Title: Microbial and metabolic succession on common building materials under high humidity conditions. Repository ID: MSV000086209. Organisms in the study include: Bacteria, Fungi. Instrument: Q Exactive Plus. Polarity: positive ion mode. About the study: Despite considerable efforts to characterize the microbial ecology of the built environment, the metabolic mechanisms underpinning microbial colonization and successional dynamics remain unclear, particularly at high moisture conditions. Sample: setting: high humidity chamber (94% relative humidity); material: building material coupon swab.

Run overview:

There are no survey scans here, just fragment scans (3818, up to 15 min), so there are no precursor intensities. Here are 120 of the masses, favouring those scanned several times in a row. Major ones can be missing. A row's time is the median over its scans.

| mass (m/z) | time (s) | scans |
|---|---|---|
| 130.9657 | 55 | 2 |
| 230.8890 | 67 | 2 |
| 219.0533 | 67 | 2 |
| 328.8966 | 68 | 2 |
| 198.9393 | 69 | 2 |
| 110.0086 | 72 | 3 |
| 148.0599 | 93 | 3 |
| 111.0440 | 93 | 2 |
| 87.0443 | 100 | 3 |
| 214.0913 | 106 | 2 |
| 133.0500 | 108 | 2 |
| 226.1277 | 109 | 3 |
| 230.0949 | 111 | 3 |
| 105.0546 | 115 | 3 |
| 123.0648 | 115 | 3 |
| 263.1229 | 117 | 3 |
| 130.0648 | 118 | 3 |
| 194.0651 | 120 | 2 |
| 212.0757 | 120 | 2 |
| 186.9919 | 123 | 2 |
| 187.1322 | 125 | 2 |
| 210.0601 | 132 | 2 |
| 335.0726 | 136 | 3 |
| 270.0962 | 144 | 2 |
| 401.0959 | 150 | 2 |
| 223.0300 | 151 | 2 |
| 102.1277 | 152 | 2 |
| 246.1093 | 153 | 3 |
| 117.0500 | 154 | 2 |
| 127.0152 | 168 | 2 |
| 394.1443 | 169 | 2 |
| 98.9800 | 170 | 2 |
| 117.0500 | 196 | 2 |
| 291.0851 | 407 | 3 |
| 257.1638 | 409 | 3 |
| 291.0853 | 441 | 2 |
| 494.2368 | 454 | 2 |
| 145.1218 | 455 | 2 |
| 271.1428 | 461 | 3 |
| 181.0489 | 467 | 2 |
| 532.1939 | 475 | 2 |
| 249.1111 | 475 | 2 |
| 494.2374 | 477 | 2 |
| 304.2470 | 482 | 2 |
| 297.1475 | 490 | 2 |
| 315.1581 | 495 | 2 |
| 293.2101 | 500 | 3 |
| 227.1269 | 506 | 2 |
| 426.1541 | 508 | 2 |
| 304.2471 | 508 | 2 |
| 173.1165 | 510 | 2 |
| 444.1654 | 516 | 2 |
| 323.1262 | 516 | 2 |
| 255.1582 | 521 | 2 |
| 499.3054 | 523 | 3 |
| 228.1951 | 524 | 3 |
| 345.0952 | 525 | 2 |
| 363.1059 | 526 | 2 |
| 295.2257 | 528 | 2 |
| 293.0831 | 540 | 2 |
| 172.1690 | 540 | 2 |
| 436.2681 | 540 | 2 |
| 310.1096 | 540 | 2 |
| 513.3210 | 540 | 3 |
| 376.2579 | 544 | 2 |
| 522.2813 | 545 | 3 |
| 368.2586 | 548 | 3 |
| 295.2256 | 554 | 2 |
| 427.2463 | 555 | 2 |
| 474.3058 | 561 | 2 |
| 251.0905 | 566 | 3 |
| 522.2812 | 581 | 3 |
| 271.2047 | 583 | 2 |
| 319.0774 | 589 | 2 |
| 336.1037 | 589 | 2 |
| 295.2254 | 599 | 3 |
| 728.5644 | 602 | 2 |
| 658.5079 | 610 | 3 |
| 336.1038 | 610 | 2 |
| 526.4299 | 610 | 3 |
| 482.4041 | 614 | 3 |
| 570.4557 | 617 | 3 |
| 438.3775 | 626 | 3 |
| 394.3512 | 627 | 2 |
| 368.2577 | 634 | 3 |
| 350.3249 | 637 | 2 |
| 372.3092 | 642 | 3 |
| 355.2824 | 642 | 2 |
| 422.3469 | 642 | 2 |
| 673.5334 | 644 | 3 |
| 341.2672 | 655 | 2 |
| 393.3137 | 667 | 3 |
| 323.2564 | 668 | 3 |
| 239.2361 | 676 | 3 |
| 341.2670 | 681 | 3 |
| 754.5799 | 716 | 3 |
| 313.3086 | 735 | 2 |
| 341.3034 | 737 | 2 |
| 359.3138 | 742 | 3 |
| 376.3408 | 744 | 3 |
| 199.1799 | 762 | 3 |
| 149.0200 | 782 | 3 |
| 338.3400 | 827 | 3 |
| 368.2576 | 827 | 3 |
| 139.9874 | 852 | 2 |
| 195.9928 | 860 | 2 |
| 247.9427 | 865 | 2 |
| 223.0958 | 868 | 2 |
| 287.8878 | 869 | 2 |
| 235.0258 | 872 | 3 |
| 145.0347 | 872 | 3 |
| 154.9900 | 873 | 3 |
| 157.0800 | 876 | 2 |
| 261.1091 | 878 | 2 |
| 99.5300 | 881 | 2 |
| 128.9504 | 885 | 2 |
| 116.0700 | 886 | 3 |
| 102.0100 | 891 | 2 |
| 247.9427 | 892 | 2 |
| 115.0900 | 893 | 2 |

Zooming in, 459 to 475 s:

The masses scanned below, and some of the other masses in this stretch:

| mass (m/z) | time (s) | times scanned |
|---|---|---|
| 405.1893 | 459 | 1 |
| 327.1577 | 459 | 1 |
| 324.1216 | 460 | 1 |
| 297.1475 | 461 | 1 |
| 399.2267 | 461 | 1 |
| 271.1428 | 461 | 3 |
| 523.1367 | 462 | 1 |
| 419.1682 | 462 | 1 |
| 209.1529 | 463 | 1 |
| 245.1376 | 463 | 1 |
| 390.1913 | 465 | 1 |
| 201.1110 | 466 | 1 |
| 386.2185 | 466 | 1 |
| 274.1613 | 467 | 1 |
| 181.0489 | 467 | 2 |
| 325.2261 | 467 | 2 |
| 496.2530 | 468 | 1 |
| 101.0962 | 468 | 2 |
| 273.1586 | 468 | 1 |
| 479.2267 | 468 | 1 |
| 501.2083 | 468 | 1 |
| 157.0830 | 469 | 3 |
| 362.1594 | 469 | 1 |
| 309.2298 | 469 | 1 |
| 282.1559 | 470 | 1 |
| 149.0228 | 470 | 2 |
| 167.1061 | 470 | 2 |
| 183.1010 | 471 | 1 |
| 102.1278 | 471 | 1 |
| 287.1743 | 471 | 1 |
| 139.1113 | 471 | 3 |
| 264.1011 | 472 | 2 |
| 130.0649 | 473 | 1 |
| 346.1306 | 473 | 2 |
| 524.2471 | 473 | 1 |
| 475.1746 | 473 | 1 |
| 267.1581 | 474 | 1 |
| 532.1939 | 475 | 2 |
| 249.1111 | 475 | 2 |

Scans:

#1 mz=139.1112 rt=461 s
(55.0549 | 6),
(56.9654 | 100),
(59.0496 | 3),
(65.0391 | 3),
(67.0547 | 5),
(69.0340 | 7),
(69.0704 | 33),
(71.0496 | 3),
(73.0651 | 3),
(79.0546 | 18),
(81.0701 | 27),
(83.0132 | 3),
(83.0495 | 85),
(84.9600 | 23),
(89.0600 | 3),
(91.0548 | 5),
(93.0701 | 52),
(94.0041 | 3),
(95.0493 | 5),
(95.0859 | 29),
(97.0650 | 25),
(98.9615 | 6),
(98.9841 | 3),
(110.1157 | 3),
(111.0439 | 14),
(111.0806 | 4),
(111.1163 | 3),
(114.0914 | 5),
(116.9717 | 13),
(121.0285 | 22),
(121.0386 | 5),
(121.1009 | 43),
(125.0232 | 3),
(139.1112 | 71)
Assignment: Ion formula C9H15O+; adduct and structure open. Estimated probability 1.00.
Peak formulas, by exact mass: m/z 55.0549 C4H7+; m/z 67.0547 C5H7+; m/z 69.0340 C4H5O+; m/z 69.0704 C5H9+; m/z 79.0546 C6H7+; m/z 81.0701 C6H9+; m/z 83.0495 C5H7O+; m/z 91.0548 C7H7+; m/z 93.0701 C7H9+; m/z 95.0493 C6H7O+; m/z 95.0859 C7H11+; m/z 97.0650 C6H9O+; m/z 111.0806 C7H11O+; m/z 121.1009 C9H13+; m/z 139.1112 precursor

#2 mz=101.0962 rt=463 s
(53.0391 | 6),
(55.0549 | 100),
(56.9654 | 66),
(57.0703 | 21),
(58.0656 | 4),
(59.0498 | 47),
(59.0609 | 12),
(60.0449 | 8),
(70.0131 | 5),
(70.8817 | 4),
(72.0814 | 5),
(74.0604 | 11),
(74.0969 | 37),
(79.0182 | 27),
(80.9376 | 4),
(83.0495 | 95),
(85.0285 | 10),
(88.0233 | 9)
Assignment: Tentative composition C6H13O+. This scan alone may not settle the call.

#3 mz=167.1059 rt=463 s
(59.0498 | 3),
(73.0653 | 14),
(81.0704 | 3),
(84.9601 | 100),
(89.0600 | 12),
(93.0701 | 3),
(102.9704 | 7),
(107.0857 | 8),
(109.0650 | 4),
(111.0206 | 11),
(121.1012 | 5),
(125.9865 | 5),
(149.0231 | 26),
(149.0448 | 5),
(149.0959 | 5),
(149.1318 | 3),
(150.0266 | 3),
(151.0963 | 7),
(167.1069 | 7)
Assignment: Ion C10H15O2+, likely [M+H]+ of C10H14O2; structure open. Much of the strong signal is not assigned to this ion.

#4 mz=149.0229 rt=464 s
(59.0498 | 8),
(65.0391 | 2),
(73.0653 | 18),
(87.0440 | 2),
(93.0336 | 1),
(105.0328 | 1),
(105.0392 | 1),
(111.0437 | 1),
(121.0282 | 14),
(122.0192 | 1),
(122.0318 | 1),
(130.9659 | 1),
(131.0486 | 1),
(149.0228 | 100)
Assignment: Ion formula C8H5O3+; adduct and structure open. This scan alone may not settle the call.

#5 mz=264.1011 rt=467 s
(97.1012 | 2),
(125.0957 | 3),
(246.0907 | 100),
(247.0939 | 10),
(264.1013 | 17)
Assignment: Ion formula C17H14NO2+; adduct and structure open. Estimated probability 0.99.
Peak formulas, by exact mass: m/z 246.0907 C17H12NO+; m/z 264.1013 precursor

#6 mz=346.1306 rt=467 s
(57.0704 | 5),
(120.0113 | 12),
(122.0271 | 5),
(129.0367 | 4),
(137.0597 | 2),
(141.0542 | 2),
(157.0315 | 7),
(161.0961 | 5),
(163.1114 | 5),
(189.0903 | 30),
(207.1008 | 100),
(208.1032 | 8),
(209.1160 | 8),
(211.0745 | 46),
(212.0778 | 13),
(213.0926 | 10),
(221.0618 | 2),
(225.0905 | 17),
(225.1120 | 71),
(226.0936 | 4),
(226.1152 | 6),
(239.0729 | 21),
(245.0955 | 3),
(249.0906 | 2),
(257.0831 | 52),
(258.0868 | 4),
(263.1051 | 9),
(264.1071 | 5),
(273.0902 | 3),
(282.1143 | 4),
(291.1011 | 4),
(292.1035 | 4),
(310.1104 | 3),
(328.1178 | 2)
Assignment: Ion C15H24NO6S+, likely [M+H]+ of C15H23NO6S; structure open. Estimated probability 0.96. Class: Carboxylic acids and derivatives.
Peak formulas, by exact mass: m/z 57.0704 C4H9+; m/z 120.0113 C3H6NO2S+; m/z 122.0271 C3H8NO2S+; m/z 129.0367 C6H9OS+; m/z 157.0315 C7H9O2S+; m/z 161.0961 C11H13O+; m/z 163.1114 C11H15O+; m/z 189.0903 C12H13O2+; m/z 207.1008 C12H15O3+; m/z 209.1160 C12H17O3+; m/z 211.0745 C14H11O2+; m/z 225.1120 C12H17O4+; m/z 239.0729 C12H15O3S+; m/z 257.0831 C12H17O4S+; m/z 282.1143 C14H20NO3S+

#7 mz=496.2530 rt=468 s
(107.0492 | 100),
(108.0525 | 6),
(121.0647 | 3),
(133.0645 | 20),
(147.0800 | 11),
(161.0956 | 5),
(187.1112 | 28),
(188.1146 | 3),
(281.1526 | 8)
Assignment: [M+NH4]+ of C25H34O9; a weak lead is OCC1OC(OC(CCc2ccc(O)cc2)CC(O)CCc2ccc(O)cc2)C(O)C(O)C1O or something close to it. Estimated probability 0.52.
Peak formulas, by exact mass: m/z 107.0492 C7H7O+; m/z 133.0645 C9H9O+; m/z 147.0800 C10H11O+; m/z 161.0956 C11H13O+; m/z 187.1112 C13H15O+

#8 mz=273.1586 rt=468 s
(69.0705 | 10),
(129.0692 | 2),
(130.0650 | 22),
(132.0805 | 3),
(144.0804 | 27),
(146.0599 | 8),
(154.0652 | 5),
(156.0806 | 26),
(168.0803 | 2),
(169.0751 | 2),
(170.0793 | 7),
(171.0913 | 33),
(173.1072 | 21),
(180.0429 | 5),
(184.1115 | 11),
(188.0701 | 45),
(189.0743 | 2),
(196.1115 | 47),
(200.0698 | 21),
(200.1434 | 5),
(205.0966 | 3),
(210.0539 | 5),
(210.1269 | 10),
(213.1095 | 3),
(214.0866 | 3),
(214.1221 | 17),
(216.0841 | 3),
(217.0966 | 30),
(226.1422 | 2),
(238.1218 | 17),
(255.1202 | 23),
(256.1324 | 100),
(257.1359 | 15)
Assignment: Ion C16H21N2O2+, likely [M+H]+ of C16H20N2O2; structure open. Estimated probability 0.96.
Chance of each structure for C16H20N2O2 [M+H]+: CC(C)=CCc1cccc2[nH]cc(CC(N)C(=O)O)c12 0.35; 7-(3-methylbut-2-enyl)-tryptophan, CC(C)=CCc1cccc2c(CC(N)C(=O)O)c[nH]c12 0.11; CC(C)=CCc1[nH]c2ccccc2c1CC(N)C(=O)O 0.04; not listed 0.50
Peak formulas, by exact mass: m/z 69.0705 C5H9+; m/z 130.0650 C9H8N+; m/z 144.0804 C10H10N+; m/z 146.0599 C9H8NO+; m/z 154.0652 C11H8N+; m/z 156.0806 C11H10N+; m/z 171.0913 C11H11N2+; m/z 173.1072 C11H13N2+; m/z 184.1115 C13H14N+; m/z 188.0701 C11H10NO2+; m/z 196.1115 C14H14N+; m/z 200.0698 C12H10NO2+; m/z 200.1434 C14H18N+; m/z 210.1269 C15H16N+; m/z 214.1221 C14H16NO+; m/z 217.0966 C12H13N2O2+; m/z 238.1218 C16H16NO+; m/z 256.1324 C16H18NO2+

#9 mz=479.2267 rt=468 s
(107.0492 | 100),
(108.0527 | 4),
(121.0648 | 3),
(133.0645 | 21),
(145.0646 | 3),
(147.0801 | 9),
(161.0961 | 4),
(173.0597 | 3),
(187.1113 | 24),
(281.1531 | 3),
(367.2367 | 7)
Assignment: Comes out with scan 7, and the two masses fit one molecule, C25H34O9, as [M+NH4]+ there and [M+H]+ here. [M+H]+ of C25H34O9; a weak lead is OCC1OC(OC(CCc2ccc(O)cc2)CC(O)CCc2ccc(O)cc2)C(O)C(O)C1O or something close to it. Estimated probability 0.61.
Peak formulas, by exact mass: m/z 107.0492 C7H7O+; m/z 133.0645 C9H9O+; m/z 147.0801 C10H11O+; m/z 161.0961 C11H13O+; m/z 187.1113 C13H15O+

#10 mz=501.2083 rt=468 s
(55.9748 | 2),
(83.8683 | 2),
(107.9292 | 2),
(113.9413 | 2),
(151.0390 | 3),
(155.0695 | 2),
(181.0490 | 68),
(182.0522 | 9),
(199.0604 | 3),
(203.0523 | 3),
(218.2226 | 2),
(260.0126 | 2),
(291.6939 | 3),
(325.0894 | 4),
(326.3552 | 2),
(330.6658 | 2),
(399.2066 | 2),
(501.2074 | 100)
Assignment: Appears at about the same time as scan 7, and the two masses fit one molecule, C25H34O9, as [M+NH4]+ there and [M+Na]+ here. [M+Na]+ of C25H34O9; a weak lead is OCC1OC(OC(CCc2ccc(O)cc2)CC(O)CCc2ccc(O)cc2)C(O)C(O)C1O or something close to it. This ion alone may not settle the call. Estimated probability 0.56.
Peak formulas, by exact mass: m/z 151.0390 C8H7O3+; m/z 181.0490 C9H9O4+; m/z 203.0523 C6H12NaO6+; m/z 325.0894 C13H18NaO8+; m/z 501.2074 precursor

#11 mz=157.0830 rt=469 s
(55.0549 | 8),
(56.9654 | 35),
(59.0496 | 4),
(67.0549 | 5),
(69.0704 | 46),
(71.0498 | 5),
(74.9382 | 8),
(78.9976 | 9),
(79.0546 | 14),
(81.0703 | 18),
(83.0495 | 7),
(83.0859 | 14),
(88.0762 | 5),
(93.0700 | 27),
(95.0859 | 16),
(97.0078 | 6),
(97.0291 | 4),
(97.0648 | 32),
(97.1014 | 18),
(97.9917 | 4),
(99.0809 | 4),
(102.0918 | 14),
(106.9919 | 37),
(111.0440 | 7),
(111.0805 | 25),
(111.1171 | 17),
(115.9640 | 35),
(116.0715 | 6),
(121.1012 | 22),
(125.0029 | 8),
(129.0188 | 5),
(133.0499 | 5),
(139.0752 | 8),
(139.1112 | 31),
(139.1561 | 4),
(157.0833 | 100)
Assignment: Tentative composition C6H14NaO3+. This scan alone may not settle the call. Much of the strong signal is not assigned to this ion.

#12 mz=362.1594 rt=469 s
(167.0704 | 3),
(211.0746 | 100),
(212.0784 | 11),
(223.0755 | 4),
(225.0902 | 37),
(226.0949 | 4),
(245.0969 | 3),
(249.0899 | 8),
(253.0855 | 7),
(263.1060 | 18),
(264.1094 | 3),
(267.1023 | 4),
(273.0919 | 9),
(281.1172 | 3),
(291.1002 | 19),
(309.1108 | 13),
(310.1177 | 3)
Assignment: Ion C19H24NO6+, likely [M+NH4]+ of C19H20O6; structure open. Estimated probability 0.95.
Chance of each structure for C19H20O6 [M+NH4]+: carpinontriol B, O=C1CCc2ccc(O)c(c2)-c2cc(ccc2O)CC(O)C(O)C1O 0.18; Carpinontriol A, O=C1CC(O)C(O)Cc2ccc(O)c(c2)-c2cc(ccc2O)CC1O 0.08; O=C1CC(O)Cc2ccc(O)c(c2)-c2cc(ccc2O)CC(O)C1O 0.08; not listed 0.66
Peak formulas, by exact mass: m/z 211.0746 C14H11O2+; m/z 225.0902 C15H13O2+; m/z 249.0899 C17H13O2+; m/z 253.0855 C16H13O3+; m/z 263.1060 C18H15O2+; m/z 273.0919 C19H13O2+; m/z 291.1002 C19H15O3+; m/z 309.1108 C19H17O4+

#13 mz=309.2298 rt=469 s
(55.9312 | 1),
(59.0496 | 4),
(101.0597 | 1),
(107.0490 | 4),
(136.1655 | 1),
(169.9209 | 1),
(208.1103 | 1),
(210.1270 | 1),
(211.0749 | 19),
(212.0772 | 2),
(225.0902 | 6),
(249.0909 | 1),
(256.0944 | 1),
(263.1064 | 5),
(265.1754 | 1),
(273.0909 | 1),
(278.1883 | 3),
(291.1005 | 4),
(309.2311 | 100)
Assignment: Losses from the precursor: CH5N to 278.1883. By mass alone: 59.0496 C3H7O+. Formula: undetermined. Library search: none.

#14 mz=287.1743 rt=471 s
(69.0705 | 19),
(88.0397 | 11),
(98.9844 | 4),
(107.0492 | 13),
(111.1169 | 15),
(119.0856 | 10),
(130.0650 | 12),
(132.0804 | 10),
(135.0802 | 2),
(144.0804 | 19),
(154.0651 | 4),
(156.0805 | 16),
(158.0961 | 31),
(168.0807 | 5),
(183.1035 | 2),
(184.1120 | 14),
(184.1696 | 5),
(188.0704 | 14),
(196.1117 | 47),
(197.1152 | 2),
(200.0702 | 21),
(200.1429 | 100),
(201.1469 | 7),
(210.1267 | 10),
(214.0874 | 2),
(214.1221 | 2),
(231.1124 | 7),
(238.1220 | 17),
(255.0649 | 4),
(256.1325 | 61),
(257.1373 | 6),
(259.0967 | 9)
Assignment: Ion C17H23N2O2+, likely [M+H]+ of C17H22N2O2; structure open. Estimated probability 0.99.
Chance of each structure for C17H22N2O2 [M+H]+: CNC(Cc1c[nH]c2cccc(CC=C(C)C)c12)C(=O)O 0.27; CC(C)=CCC12CC(C(=O)O)N(C)C1Nc1ccccc12 (in silico) 0.05; not listed 0.68
Peak formulas, by exact mass: m/z 69.0705 C5H9+; m/z 88.0397 C3H6NO2+; m/z 107.0492 C7H7O+; m/z 111.1169 C8H15+; m/z 119.0856 C9H11+; m/z 130.0650 C9H8N+; m/z 132.0804 C9H10N+; m/z 144.0804 C10H10N+; m/z 154.0651 C11H8N+; m/z 156.0805 C11H10N+; m/z 158.0961 C11H12N+; m/z 168.0807 C12H10N+; m/z 184.1120 C13H14N+; m/z 188.0704 C11H10NO2+; m/z 196.1117 C14H14N+; m/z 200.0702 C12H10NO2+; m/z 200.1429 C14H18N+; m/z 210.1267 C15H16N+; m/z 231.1124 C13H15N2O2+; m/z 238.1220 C16H16NO+; m/z 256.1325 C16H18NO2+

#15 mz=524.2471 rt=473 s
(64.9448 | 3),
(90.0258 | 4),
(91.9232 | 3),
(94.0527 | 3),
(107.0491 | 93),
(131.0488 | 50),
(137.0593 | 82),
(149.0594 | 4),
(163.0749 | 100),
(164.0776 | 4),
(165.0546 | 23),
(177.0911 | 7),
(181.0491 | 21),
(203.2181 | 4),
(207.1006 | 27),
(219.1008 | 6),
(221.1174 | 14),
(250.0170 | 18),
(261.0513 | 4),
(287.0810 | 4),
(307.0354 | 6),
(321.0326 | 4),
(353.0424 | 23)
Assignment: Ion C26H38NO10+, likely [M+NH4]+ of C26H34O10; structure open. Estimated probability 0.96.
Peak formulas, by exact mass: m/z 107.0491 C7H7O+; m/z 131.0488 C9H7O+; m/z 137.0593 C8H9O2+; m/z 149.0594 C9H9O2+; m/z 163.0749 C10H11O2+; m/z 165.0546 C9H9O3+; m/z 177.0911 C11H13O2+; m/z 181.0491 C9H9O4+; m/z 207.1006 C12H15O3+; m/z 219.1008 C13H15O3+; m/z 221.1174 C13H17O3+

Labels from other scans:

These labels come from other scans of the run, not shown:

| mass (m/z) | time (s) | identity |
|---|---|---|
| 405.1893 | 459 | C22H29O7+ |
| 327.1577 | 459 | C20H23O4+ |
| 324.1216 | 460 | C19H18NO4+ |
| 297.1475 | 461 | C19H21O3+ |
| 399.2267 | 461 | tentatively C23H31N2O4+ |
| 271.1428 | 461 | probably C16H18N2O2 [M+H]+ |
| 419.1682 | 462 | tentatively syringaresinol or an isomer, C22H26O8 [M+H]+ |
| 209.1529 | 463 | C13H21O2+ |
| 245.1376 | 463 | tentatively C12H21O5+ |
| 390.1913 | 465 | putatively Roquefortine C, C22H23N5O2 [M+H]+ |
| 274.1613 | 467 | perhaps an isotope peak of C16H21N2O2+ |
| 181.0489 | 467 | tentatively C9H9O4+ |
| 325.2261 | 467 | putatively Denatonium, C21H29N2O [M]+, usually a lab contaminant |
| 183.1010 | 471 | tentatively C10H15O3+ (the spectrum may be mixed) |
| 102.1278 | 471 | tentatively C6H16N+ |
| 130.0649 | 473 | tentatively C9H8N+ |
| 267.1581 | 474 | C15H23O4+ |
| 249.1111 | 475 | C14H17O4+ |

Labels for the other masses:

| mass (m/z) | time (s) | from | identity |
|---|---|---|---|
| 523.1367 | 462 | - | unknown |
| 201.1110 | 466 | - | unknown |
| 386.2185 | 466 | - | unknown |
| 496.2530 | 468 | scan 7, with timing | probably [M+NH4]+ of the molecule that gives 479.2267 (C25H34O9) |
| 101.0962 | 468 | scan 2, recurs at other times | tentatively C6H13O+ (perhaps background, or a peak's tail) |
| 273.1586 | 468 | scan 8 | probably C16H20N2O2 [M+H]+ |
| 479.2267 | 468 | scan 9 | tentatively OCC1OC(OC(CCc2ccc(O)cc2)CC(O)CCc2ccc(O)cc2)C(O)C(O)C1O or an isomer, C25H34O9 [M+H]+ |
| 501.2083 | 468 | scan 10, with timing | probably [M+Na]+ of the molecule that gives 479.2267 (C25H34O9) |
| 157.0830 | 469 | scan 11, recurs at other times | tentatively C6H14NaO3+ (the spectrum may be mixed) (perhaps background, or a peak's tail) |
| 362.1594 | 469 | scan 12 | probably C19H20O6 [M+NH4]+ |
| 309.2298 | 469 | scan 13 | unknown |
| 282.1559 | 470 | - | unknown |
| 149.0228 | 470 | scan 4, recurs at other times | probably C8H5O3+ (perhaps background, or a peak's tail) |
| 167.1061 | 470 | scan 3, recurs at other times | probably C10H14O2 [M+H]+ (the spectrum may be mixed) (perhaps background, or a peak's tail) |
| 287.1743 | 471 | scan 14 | probably C17H22N2O2 [M+H]+ |
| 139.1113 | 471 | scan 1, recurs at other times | C9H15O+ (perhaps background, or a peak's tail) |
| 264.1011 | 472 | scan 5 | C17H14NO2+ |
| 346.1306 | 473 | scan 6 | probably C15H23NO6S [M+H]+ |
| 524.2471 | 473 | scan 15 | probably C26H34O10 [M+NH4]+ |
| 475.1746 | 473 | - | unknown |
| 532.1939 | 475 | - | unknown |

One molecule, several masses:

- At 468 s, 3 masses probably come from one molecule, tentatively OCC1OC(OC(CCc2ccc(O)cc2)CC(O)CCc2ccc(O)cc2)C(O)C(O)C1O or an isomer (C25H34O9): 479.2267 [M+H]+, 501.2083 [M+Na]+ and 496.2530 [M+NH4]+.